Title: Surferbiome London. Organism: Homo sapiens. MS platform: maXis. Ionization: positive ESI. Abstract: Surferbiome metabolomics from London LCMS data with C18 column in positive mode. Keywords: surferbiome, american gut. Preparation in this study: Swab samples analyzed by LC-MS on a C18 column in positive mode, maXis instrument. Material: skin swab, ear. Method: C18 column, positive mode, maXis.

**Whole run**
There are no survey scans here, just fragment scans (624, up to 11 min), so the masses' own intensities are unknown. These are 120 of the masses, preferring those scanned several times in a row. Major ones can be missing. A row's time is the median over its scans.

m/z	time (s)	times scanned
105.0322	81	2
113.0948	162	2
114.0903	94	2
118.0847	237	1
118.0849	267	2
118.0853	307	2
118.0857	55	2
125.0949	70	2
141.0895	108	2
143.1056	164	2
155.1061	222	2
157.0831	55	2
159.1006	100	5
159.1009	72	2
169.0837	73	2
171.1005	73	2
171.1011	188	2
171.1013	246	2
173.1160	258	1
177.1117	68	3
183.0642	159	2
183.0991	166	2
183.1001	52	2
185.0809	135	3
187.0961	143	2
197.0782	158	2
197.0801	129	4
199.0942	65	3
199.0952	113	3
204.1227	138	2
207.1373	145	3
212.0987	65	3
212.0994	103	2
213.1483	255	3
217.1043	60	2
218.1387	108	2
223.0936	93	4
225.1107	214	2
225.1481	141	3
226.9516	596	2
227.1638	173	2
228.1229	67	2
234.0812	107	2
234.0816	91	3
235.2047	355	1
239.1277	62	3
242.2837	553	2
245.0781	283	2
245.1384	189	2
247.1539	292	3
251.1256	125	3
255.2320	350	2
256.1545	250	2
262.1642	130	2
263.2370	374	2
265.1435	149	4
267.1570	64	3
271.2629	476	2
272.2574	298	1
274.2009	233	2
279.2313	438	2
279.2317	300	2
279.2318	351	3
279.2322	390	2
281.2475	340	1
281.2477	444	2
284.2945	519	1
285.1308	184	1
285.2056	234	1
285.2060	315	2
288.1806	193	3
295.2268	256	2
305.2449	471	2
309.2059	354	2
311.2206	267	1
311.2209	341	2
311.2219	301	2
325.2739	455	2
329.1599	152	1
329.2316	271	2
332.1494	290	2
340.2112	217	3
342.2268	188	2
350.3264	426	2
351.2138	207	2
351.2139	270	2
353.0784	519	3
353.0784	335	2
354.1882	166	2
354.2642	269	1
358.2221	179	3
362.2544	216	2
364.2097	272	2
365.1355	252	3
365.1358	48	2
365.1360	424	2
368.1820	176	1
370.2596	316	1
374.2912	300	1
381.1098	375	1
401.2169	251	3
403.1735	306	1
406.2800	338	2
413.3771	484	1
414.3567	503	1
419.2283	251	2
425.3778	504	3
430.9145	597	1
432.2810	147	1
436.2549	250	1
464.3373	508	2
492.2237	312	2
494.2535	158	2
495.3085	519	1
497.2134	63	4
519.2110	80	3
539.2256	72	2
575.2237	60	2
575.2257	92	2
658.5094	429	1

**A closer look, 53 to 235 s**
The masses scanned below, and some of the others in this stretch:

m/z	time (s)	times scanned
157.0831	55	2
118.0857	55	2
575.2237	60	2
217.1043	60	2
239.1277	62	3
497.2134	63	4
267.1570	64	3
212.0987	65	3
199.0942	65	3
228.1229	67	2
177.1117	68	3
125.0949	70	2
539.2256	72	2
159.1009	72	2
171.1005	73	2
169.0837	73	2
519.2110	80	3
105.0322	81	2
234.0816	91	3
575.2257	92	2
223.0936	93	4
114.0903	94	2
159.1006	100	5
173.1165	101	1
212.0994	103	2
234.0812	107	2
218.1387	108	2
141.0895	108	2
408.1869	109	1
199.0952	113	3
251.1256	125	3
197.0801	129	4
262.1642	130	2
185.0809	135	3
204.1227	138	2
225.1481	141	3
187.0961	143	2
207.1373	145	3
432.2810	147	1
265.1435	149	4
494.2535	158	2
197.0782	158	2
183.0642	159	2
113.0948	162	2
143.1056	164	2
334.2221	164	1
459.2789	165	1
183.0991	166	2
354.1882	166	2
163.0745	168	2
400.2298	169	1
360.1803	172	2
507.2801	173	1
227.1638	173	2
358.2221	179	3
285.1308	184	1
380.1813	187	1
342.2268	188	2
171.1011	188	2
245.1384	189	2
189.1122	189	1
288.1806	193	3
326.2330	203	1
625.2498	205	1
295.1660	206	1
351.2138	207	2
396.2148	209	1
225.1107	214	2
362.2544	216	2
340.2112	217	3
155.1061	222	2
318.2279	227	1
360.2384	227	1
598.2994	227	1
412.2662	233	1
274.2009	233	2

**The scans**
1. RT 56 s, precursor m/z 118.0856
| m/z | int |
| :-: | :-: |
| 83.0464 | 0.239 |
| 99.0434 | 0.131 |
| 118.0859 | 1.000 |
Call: Best ion formula, uncertain: C5H12NO2+. This scan alone may not settle the call.

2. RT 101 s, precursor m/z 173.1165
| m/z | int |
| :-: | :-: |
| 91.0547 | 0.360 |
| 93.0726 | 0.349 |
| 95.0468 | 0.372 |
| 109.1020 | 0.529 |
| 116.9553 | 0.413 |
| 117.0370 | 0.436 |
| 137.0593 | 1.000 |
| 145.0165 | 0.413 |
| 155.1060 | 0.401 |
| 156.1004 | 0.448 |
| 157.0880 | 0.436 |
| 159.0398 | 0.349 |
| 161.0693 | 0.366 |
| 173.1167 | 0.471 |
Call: Best ion formula, uncertain: C9H17O3+. This scan alone may not settle the call. Much of the strong signal is not assigned to this ion.

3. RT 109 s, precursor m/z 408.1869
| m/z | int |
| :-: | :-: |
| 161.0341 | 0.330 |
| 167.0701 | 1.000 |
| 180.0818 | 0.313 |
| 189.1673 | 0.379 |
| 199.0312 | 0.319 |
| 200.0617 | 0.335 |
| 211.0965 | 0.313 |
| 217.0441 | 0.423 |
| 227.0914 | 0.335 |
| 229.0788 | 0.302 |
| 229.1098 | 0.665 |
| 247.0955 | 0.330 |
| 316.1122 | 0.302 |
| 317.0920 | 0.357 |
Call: Best ion formula, uncertain: C17H30NO10+.

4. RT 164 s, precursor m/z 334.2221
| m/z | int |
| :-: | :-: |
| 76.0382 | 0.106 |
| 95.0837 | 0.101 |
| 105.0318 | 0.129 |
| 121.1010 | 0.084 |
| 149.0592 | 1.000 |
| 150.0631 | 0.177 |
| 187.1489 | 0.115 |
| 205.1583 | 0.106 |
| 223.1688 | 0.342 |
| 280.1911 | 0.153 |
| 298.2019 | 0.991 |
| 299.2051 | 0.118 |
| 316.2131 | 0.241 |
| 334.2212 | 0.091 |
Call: Likely formula C16H31NO6 ([M+H]+, ion C16H32NO6+). Confidence 0.97.
Annotated peaks:
- m/z 76.0382 C2H6NO2+
- m/z 121.1010 C9H13+
- m/z 149.0592 C9H9O2+
- m/z 205.1583 C14H21O+
- m/z 223.1688 C14H23O2+
- m/z 280.1911 C16H26NO3+ loss of 3 H2O
- m/z 298.2019 C16H28NO4+ loss of 2 H2O
- m/z 334.2212 C16H32NO6+ (precursor)

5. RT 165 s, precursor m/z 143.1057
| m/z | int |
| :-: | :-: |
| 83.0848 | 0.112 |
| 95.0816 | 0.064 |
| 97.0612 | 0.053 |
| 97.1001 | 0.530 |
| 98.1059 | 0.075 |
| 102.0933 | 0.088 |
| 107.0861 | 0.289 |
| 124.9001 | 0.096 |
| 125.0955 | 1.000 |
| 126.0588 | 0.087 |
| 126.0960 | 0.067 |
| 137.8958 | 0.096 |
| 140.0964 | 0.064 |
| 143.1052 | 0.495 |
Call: Losses from the precursor: H2O to 125.0955, CH2O2 to 97.1001, C2H4O2 to 83.0848. Fragments with one fitting formula: 97.1001 C7H13+, 83.0848 C6H11+.

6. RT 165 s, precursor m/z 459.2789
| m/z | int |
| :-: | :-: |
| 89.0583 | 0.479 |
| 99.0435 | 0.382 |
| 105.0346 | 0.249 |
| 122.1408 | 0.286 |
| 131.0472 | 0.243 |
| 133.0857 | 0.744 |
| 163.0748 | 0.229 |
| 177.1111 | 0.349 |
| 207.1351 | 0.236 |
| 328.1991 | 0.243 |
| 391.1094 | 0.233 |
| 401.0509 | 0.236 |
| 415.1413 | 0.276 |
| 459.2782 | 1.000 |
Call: Best ion formula, uncertain: C20H43O11+. This scan alone may not settle the call. Much of the strong signal is not assigned to this ion.

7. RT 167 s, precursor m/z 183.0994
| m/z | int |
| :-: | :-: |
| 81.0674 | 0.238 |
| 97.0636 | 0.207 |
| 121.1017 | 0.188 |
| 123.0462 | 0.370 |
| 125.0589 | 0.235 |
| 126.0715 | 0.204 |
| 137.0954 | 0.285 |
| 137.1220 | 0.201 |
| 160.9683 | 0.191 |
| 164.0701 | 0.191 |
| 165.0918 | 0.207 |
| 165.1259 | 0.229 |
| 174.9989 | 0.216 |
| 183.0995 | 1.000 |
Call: Best ion formula, uncertain: C6H11N6O+. This scan alone may not settle the call. Much of the strong signal is not assigned to this ion.

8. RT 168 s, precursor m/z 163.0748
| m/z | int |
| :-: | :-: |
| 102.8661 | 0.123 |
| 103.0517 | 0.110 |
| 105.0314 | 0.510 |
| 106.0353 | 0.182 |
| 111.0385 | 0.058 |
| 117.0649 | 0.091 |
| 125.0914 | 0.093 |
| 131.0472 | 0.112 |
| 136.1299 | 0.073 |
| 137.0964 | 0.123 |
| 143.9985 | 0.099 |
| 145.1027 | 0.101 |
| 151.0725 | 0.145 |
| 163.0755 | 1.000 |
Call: Composition C10H11O2+; not identified further. This scan alone may not settle the call. Much of the strong signal is not assigned to this ion.

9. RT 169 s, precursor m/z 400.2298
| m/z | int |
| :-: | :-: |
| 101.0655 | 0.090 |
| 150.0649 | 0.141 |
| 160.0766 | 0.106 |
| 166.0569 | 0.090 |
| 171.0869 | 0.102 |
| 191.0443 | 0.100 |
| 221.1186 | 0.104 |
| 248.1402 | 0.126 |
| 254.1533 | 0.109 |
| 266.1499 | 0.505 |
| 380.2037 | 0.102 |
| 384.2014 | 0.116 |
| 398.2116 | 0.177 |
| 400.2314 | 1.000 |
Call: No annotation.

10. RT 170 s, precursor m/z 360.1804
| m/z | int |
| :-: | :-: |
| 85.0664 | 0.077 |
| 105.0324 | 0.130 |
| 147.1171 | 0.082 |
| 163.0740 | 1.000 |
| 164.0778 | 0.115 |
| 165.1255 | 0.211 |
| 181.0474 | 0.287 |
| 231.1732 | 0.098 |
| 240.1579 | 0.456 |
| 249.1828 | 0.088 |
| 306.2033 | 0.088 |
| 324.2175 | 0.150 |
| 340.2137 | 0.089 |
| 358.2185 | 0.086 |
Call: Best ion formula, uncertain: C20H26NO5+. Confidence 0.71.
Ranked candidates for C20H22O5 [M+NH4]+:
- 0.19 Di(propylene glycol) dibenzoate, CC(COCC(C)OC(=O)c1ccccc1)OC(=O)c1ccccc1
- 0.81 none of these
Annotated peaks:
- m/z 105.0324 C7H5O+
- m/z 147.1171 C11H15+
- m/z 163.0740 C10H11O2+ loss of C10H15NO3
- m/z 231.1732 C16H23O+ loss of C4H3NO4
- m/z 240.1579 C13H22NO3+ loss of C7H4O2

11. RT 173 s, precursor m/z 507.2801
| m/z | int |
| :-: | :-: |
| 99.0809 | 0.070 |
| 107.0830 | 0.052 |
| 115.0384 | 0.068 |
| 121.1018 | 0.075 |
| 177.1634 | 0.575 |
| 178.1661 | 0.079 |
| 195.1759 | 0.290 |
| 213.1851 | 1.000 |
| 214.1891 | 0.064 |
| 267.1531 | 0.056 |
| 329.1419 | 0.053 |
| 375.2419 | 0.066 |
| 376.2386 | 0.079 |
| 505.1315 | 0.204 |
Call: Likely formula C24H42O11 ([M+H]+, ion C24H43O11+). Confidence 0.89.
Annotated peaks:
- m/z 99.0809 C6H11O+
- m/z 115.0384 C5H7O3+
- m/z 177.1634 C13H21+
- m/z 213.1851 C13H25O2+
- m/z 329.1419 C12H25O10+ loss of C12H18O

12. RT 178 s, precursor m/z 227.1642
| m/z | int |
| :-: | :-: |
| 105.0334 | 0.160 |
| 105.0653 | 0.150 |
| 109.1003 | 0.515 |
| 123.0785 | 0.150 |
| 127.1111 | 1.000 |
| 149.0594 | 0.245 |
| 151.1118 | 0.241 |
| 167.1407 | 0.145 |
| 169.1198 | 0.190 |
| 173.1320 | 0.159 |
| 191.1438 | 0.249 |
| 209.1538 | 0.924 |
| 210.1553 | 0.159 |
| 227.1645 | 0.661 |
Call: Likely formula C13H22O3 ([M+H]+, ion C13H23O3+). Confidence 0.92.
Annotated peaks:
- m/z 105.0334 C7H5O+
- m/z 109.1003 C8H13+ loss of C5H10O3
- m/z 127.1111 C8H15O+ loss of C5H8O2
- m/z 151.1118 C10H15O+ loss of C3H8O2
- m/z 173.1320 C13H17+ loss of 3 H2O
- m/z 209.1538 C13H21O2+ loss of H2O
- m/z 227.1645 C13H23O3+ (precursor)

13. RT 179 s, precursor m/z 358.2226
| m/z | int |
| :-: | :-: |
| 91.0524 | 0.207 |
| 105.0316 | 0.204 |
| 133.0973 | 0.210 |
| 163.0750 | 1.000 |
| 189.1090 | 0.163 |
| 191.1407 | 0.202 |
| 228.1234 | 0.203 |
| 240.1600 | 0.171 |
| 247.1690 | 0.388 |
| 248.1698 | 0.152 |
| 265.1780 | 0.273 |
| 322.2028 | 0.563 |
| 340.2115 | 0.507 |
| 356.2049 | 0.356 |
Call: Losses from the precursor: H2O to 340.2115.

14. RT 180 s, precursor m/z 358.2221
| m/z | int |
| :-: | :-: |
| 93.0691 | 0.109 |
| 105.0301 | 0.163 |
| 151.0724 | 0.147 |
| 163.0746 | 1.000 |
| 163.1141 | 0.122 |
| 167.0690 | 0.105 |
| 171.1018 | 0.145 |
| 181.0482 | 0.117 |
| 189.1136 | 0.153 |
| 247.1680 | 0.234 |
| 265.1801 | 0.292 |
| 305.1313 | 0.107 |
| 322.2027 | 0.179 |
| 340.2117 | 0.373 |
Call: Formula only (level 4): C18H31NO6, [M+H]+.
Annotated peaks:
- m/z 93.0691 C7H9+
- m/z 163.0746 C10H11O2+
- m/z 167.0690 C9H11O3+ loss of C9H21NO3
- m/z 171.1018 C9H15O3+ loss of C9H17NO3
- m/z 181.0482 C9H9O4+
- m/z 189.1136 C12H15NO+•
- m/z 247.1680 C16H23O2+
- m/z 265.1801 C16H25O3+ loss of C2H7NO3
- m/z 340.2117 C18H30NO5+ loss of H2O

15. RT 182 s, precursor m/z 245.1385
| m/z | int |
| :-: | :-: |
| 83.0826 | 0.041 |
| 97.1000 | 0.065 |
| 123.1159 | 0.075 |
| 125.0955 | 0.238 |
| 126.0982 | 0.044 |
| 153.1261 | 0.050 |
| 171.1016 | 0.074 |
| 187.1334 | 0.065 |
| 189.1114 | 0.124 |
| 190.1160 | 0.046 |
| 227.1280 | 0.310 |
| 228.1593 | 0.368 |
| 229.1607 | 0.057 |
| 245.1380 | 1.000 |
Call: Composition C12H21O5+; not identified further. This scan alone may not settle the call. Confidence 0.94.
Annotated peaks:
- m/z 97.1000 C7H13+ loss of C5H8O5
- m/z 123.1159 C9H15+ loss of C3H6O5
- m/z 125.0955 C8H13O+ loss of C4H8O4
- m/z 153.1261 C10H17O+ loss of C2H4O4
- m/z 171.1016 C9H15O3+ loss of C3H6O2
- m/z 189.1114 C9H17O4+ loss of C3H4O
- m/z 227.1280 C12H19O4+ loss of H2O
- m/z 245.1380 C12H21O5+ (precursor)

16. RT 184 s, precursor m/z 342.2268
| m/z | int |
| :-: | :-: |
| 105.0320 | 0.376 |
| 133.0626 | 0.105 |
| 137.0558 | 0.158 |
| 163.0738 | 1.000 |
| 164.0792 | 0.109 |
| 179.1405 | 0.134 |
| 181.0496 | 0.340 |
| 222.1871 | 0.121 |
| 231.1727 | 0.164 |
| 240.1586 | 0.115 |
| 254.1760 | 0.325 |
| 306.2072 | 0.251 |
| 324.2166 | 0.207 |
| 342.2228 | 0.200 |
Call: Best ion formula, uncertain: C18H32NO5+. This scan alone may not settle the call. Confidence 0.75.
Annotated peaks:
- m/z 163.0738 C10H11O2+
- m/z 181.0496 C9H9O4+
- m/z 231.1727 C16H23O+
- m/z 240.1586 C13H22NO3+ loss of C5H10O2
- m/z 324.2166 C18H30NO4+ loss of H2O
- m/z 342.2228 C18H32NO5+ (precursor)

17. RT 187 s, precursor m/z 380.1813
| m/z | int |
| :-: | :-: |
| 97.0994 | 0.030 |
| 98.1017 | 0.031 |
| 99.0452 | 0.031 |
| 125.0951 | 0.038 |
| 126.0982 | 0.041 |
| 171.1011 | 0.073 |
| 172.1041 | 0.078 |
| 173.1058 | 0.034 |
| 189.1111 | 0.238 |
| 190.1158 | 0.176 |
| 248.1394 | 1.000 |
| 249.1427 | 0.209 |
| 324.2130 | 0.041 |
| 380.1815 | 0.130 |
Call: [M+H]+ of C18H25N3O6; best candidate, uncertain: CCCCCC(=O)Cc1cnc2ccn(C3OC(CO)C(O)C3O)c(=O)n12. Confidence 0.58.
Ranked candidates for C18H25N3O6 [M+H]+:
- 0.58 CCCCCC(=O)Cc1cnc2ccn(C3OC(CO)C(O)C3O)c(=O)n12
- 0.42 none of these
Annotated peaks:
- m/z 171.1011 C9H15O3+
- m/z 189.1111 C9H17O4+ loss of C9H9N3O2
- m/z 380.1815 C18H26N3O6+ (precursor)

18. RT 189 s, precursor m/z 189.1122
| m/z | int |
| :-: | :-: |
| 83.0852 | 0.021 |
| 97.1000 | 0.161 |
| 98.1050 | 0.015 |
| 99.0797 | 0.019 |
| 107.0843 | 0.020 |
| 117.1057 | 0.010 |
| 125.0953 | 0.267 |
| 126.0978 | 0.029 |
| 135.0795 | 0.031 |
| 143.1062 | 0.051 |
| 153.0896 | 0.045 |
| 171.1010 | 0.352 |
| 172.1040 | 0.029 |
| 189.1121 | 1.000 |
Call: C9H16O4, seen as [M+H]+. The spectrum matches Azelaic acid, O=C(O)CCCCCCCC(=O)O (MSI level 2).
Annotated peaks:
- m/z 83.0852 C6H11+ loss of C3H6O4
- m/z 97.1000 C7H13+ loss of C2H4O4
- m/z 107.0843 C8H11+
- m/z 125.0953 C8H13O+ loss of CH2O2 + H2O
- m/z 135.0795 C9H11O+ loss of 3 H2O
- m/z 143.1062 C8H15O2+ loss of CH2O2
- m/z 153.0896 C9H13O2+ loss of 2 H2O
- m/z 171.1010 C9H15O3+ loss of H2O
- m/z 189.1121 C9H17O4+ (precursor)

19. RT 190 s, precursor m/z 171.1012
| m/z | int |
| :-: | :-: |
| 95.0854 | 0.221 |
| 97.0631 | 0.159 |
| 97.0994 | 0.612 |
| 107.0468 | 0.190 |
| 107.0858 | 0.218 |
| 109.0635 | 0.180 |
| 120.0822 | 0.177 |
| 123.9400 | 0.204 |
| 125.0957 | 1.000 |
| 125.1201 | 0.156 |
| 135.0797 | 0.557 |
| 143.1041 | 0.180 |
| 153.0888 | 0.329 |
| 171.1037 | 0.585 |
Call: Comes out with scan 18, and the two masses fit one molecule, C9H16O4, as [M+H]+ there and [M+H-H2O]+ here. From this scan alone: Losses from the precursor: H2O to 153.0888, 2 H2O to 135.0797, CH2O2 to 125.0957, C2H2O3 to 97.0994. Fragments with one fitting formula: 107.0858 C8H11+, 95.0854 C7H11+.

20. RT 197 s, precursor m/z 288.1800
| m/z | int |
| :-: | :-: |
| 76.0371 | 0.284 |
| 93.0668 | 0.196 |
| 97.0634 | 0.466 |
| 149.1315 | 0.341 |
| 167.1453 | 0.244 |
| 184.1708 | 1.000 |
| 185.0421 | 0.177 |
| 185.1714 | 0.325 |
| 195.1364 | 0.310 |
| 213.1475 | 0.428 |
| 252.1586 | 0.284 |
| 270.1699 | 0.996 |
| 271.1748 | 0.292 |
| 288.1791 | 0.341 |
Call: Best ion formula, uncertain: C14H26NO5+.

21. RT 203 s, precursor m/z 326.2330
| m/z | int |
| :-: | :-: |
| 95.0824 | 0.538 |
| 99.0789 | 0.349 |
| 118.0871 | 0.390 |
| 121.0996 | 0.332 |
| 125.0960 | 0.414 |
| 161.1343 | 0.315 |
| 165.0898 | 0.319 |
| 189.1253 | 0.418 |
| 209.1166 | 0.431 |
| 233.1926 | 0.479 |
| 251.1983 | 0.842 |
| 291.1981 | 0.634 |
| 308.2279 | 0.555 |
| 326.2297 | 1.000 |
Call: Composition C18H32NO4+; not identified further.

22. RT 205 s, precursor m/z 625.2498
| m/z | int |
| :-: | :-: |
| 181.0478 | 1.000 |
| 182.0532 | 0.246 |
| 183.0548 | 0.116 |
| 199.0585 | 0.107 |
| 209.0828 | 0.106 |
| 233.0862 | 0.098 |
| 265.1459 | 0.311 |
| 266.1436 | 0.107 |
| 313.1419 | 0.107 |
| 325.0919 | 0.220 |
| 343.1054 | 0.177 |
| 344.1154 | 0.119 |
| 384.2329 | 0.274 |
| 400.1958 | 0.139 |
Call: Composition C30H41O14+; not identified further. This scan alone may not settle the call.

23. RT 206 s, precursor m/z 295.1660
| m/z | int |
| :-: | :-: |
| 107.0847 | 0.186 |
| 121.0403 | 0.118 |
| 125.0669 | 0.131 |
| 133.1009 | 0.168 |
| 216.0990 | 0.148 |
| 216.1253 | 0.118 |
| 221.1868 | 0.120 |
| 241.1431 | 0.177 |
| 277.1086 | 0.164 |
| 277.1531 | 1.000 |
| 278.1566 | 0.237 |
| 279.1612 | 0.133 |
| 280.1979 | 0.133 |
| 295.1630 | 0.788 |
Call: Losses from the precursor: H2O to 277.1531. Candidate ion formulas, none certain: C15H23N2O4+ 0.86. If right, neutral C15H22N2O4, [M+H]+. Assuming C15H23N2O4+: assigned ions: 277.1531 C15H21N2O3+, 241.1431 C13H21O4+, 133.1009 C10H13+, 107.0847 C8H11+.

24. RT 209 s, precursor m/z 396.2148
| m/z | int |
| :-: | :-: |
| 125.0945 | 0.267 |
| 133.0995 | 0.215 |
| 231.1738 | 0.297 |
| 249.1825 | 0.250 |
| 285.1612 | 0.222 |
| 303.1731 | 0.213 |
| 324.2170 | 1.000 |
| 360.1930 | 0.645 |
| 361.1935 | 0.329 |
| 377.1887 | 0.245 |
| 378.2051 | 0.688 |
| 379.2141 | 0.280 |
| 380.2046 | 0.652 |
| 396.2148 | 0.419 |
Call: Losses from the precursor: 2 H2O to 360.1930.

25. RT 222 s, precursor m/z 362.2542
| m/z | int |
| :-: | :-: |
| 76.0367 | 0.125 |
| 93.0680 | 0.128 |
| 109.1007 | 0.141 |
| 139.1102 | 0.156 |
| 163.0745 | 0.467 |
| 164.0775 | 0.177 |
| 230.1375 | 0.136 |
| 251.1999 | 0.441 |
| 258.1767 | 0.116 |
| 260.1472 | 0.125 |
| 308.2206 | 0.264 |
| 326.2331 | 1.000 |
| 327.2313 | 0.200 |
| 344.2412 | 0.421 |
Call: Best ion formula, uncertain: C18H36NO6+. Confidence 0.84.
Annotated peaks:
- m/z 109.1007 C8H13+
- m/z 139.1102 C9H15O+
- m/z 163.0745 C10H11O2+
- m/z 230.1375 C11H20NO4+ loss of C7H16O2
- m/z 251.1999 C16H27O2+
- m/z 260.1472 C12H22NO5+ loss of C6H14O
- m/z 308.2206 C18H30NO3+ loss of 3 H2O
- m/z 326.2331 C18H32NO4+ loss of 2 H2O
- m/z 344.2412 C18H34NO5+ loss of H2O

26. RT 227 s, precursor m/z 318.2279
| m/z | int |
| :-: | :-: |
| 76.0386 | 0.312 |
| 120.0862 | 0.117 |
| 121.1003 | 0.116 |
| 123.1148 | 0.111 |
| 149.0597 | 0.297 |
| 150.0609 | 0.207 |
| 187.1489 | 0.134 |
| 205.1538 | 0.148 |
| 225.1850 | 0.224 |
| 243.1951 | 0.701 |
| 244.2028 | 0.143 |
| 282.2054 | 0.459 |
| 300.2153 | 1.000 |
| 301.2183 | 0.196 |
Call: Best ion formula, uncertain: C16H32NO5+. Confidence 0.81.
Annotated peaks:
- m/z 76.0386 C2H6NO2+
- m/z 121.1003 C9H13+
- m/z 149.0597 C9H9O2+
- m/z 225.1850 C14H25O2+ loss of C2H7NO3
- m/z 243.1951 C14H27O3+ loss of C2H5NO2
- m/z 282.2054 C16H28NO3+ loss of 2 H2O
- m/z 300.2153 C16H30NO4+ loss of H2O

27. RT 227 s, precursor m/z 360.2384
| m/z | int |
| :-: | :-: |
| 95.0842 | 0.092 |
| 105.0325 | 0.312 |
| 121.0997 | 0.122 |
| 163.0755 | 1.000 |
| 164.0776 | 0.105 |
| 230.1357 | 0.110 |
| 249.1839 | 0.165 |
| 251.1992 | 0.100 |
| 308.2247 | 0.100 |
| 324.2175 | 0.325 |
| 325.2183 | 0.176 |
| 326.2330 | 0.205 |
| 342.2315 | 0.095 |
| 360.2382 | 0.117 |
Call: Candidate ion formulas, none certain: C18H34NO6+ 0.92. If right, neutral C18H33NO6, [M+H]+. Assuming C18H34NO6+: peaks explained: 324.2175 C18H30NO4+, 251.1992 C16H27O2+, 249.1839 C16H25O2+, 163.0755 C10H11O2+, 121.0997 C9H13+, 105.0325 C7H5O+, 95.0842 C7H11+.

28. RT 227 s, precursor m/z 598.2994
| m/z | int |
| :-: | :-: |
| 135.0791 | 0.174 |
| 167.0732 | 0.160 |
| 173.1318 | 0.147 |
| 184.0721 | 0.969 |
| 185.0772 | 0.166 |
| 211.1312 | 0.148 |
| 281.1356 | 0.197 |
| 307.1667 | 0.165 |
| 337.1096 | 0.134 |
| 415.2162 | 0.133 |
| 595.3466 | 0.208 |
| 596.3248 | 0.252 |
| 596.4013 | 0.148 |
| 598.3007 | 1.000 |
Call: Fragments with one fitting formula: 173.1318 C13H17+.

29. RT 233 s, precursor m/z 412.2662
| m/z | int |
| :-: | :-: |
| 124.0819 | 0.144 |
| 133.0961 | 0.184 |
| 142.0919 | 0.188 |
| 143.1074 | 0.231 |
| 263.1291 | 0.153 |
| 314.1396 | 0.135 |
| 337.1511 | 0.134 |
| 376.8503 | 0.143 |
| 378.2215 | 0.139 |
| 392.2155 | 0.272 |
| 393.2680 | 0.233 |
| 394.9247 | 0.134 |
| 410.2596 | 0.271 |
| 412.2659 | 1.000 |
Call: Best ion formula, uncertain: C20H39NNaO6+. This ion alone may not settle the call. Much of the strong signal is not assigned to this ion.

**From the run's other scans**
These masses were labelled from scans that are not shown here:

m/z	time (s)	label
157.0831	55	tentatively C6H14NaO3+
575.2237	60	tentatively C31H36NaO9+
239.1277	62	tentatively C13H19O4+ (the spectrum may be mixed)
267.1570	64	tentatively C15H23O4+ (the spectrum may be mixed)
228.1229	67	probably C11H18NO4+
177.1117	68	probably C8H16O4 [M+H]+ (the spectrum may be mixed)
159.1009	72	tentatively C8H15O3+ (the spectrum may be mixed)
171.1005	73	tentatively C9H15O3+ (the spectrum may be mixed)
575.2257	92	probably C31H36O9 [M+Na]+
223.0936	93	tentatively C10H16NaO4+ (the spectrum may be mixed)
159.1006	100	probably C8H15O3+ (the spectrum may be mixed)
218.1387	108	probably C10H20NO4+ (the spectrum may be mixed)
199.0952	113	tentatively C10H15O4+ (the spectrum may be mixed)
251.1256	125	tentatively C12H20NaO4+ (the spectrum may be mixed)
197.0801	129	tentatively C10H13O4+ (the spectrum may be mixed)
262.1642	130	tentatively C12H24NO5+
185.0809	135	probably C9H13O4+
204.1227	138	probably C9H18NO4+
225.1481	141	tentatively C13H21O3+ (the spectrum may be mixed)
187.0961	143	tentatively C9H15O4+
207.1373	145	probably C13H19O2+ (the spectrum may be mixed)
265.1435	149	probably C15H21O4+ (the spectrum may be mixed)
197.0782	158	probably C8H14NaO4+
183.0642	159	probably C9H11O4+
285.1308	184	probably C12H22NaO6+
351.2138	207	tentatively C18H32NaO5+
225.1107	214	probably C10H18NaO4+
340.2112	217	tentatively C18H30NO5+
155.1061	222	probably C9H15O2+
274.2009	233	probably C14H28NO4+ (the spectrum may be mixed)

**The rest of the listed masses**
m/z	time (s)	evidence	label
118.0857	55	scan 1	tentatively C5H12NO2+
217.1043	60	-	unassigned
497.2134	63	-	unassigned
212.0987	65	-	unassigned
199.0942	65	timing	probably [M+Na]+ of the molecule that gives 177.1117 (C8H16O4)
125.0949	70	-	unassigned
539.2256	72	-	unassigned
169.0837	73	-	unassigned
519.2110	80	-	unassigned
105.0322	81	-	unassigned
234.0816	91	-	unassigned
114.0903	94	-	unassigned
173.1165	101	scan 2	tentatively C9H17O3+ (the spectrum may be mixed)
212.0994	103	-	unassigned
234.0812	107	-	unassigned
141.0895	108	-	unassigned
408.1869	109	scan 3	tentatively C17H30NO10+
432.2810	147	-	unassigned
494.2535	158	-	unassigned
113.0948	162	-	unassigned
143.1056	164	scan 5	unassigned
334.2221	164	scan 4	probably C16H31NO6 [M+H]+
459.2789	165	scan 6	tentatively C20H43O11+ (the spectrum may be mixed)
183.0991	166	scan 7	tentatively C6H11N6O+ (the spectrum may be mixed)
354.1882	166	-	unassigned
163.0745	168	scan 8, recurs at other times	probably C10H11O2+ (the spectrum may be mixed) (perhaps background, or a peak's tail)
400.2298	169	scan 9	unassigned
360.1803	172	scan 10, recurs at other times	tentatively C20H26NO5+ (perhaps background, or a peak's tail)
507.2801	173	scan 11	probably C24H42O11 [M+H]+
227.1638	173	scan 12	probably C13H22O3 [M+H]+
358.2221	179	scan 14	probably C18H31NO6 [M+H]+
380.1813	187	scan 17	tentatively CCCCCC(=O)Cc1cnc2ccn(C3OC(CO)C(O)C3O)c(=O)n12, C18H25N3O6 [M+H]+
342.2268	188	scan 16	tentatively C18H32NO5+
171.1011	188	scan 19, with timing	probably [M+H-H2O]+ of the molecule that gives 189.1122 (putatively Azelaic acid)
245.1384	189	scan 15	probably C12H21O5+
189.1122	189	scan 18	putatively Azelaic acid, C9H16O4 [M+H]+
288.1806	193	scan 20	tentatively C14H26NO5+
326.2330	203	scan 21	probably C18H32NO4+
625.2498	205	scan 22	probably C30H41O14+
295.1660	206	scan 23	unassigned
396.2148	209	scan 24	unassigned
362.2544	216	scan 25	tentatively C18H36NO6+
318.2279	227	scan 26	tentatively C16H32NO5+
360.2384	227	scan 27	unassigned
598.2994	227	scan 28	unassigned
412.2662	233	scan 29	tentatively C20H39NNaO6+ (the spectrum may be mixed)

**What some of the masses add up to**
- At 68 s, 2 masses probably come from one molecule, C8H16O4: 177.1117 [M+H]+ and 199.0942 [M+Na]+.
- At 189 s, 2 masses probably come from one molecule, putatively Azelaic acid (C9H16O4): 189.1122 [M+H]+ and 171.1011 [M+H-H2O]+.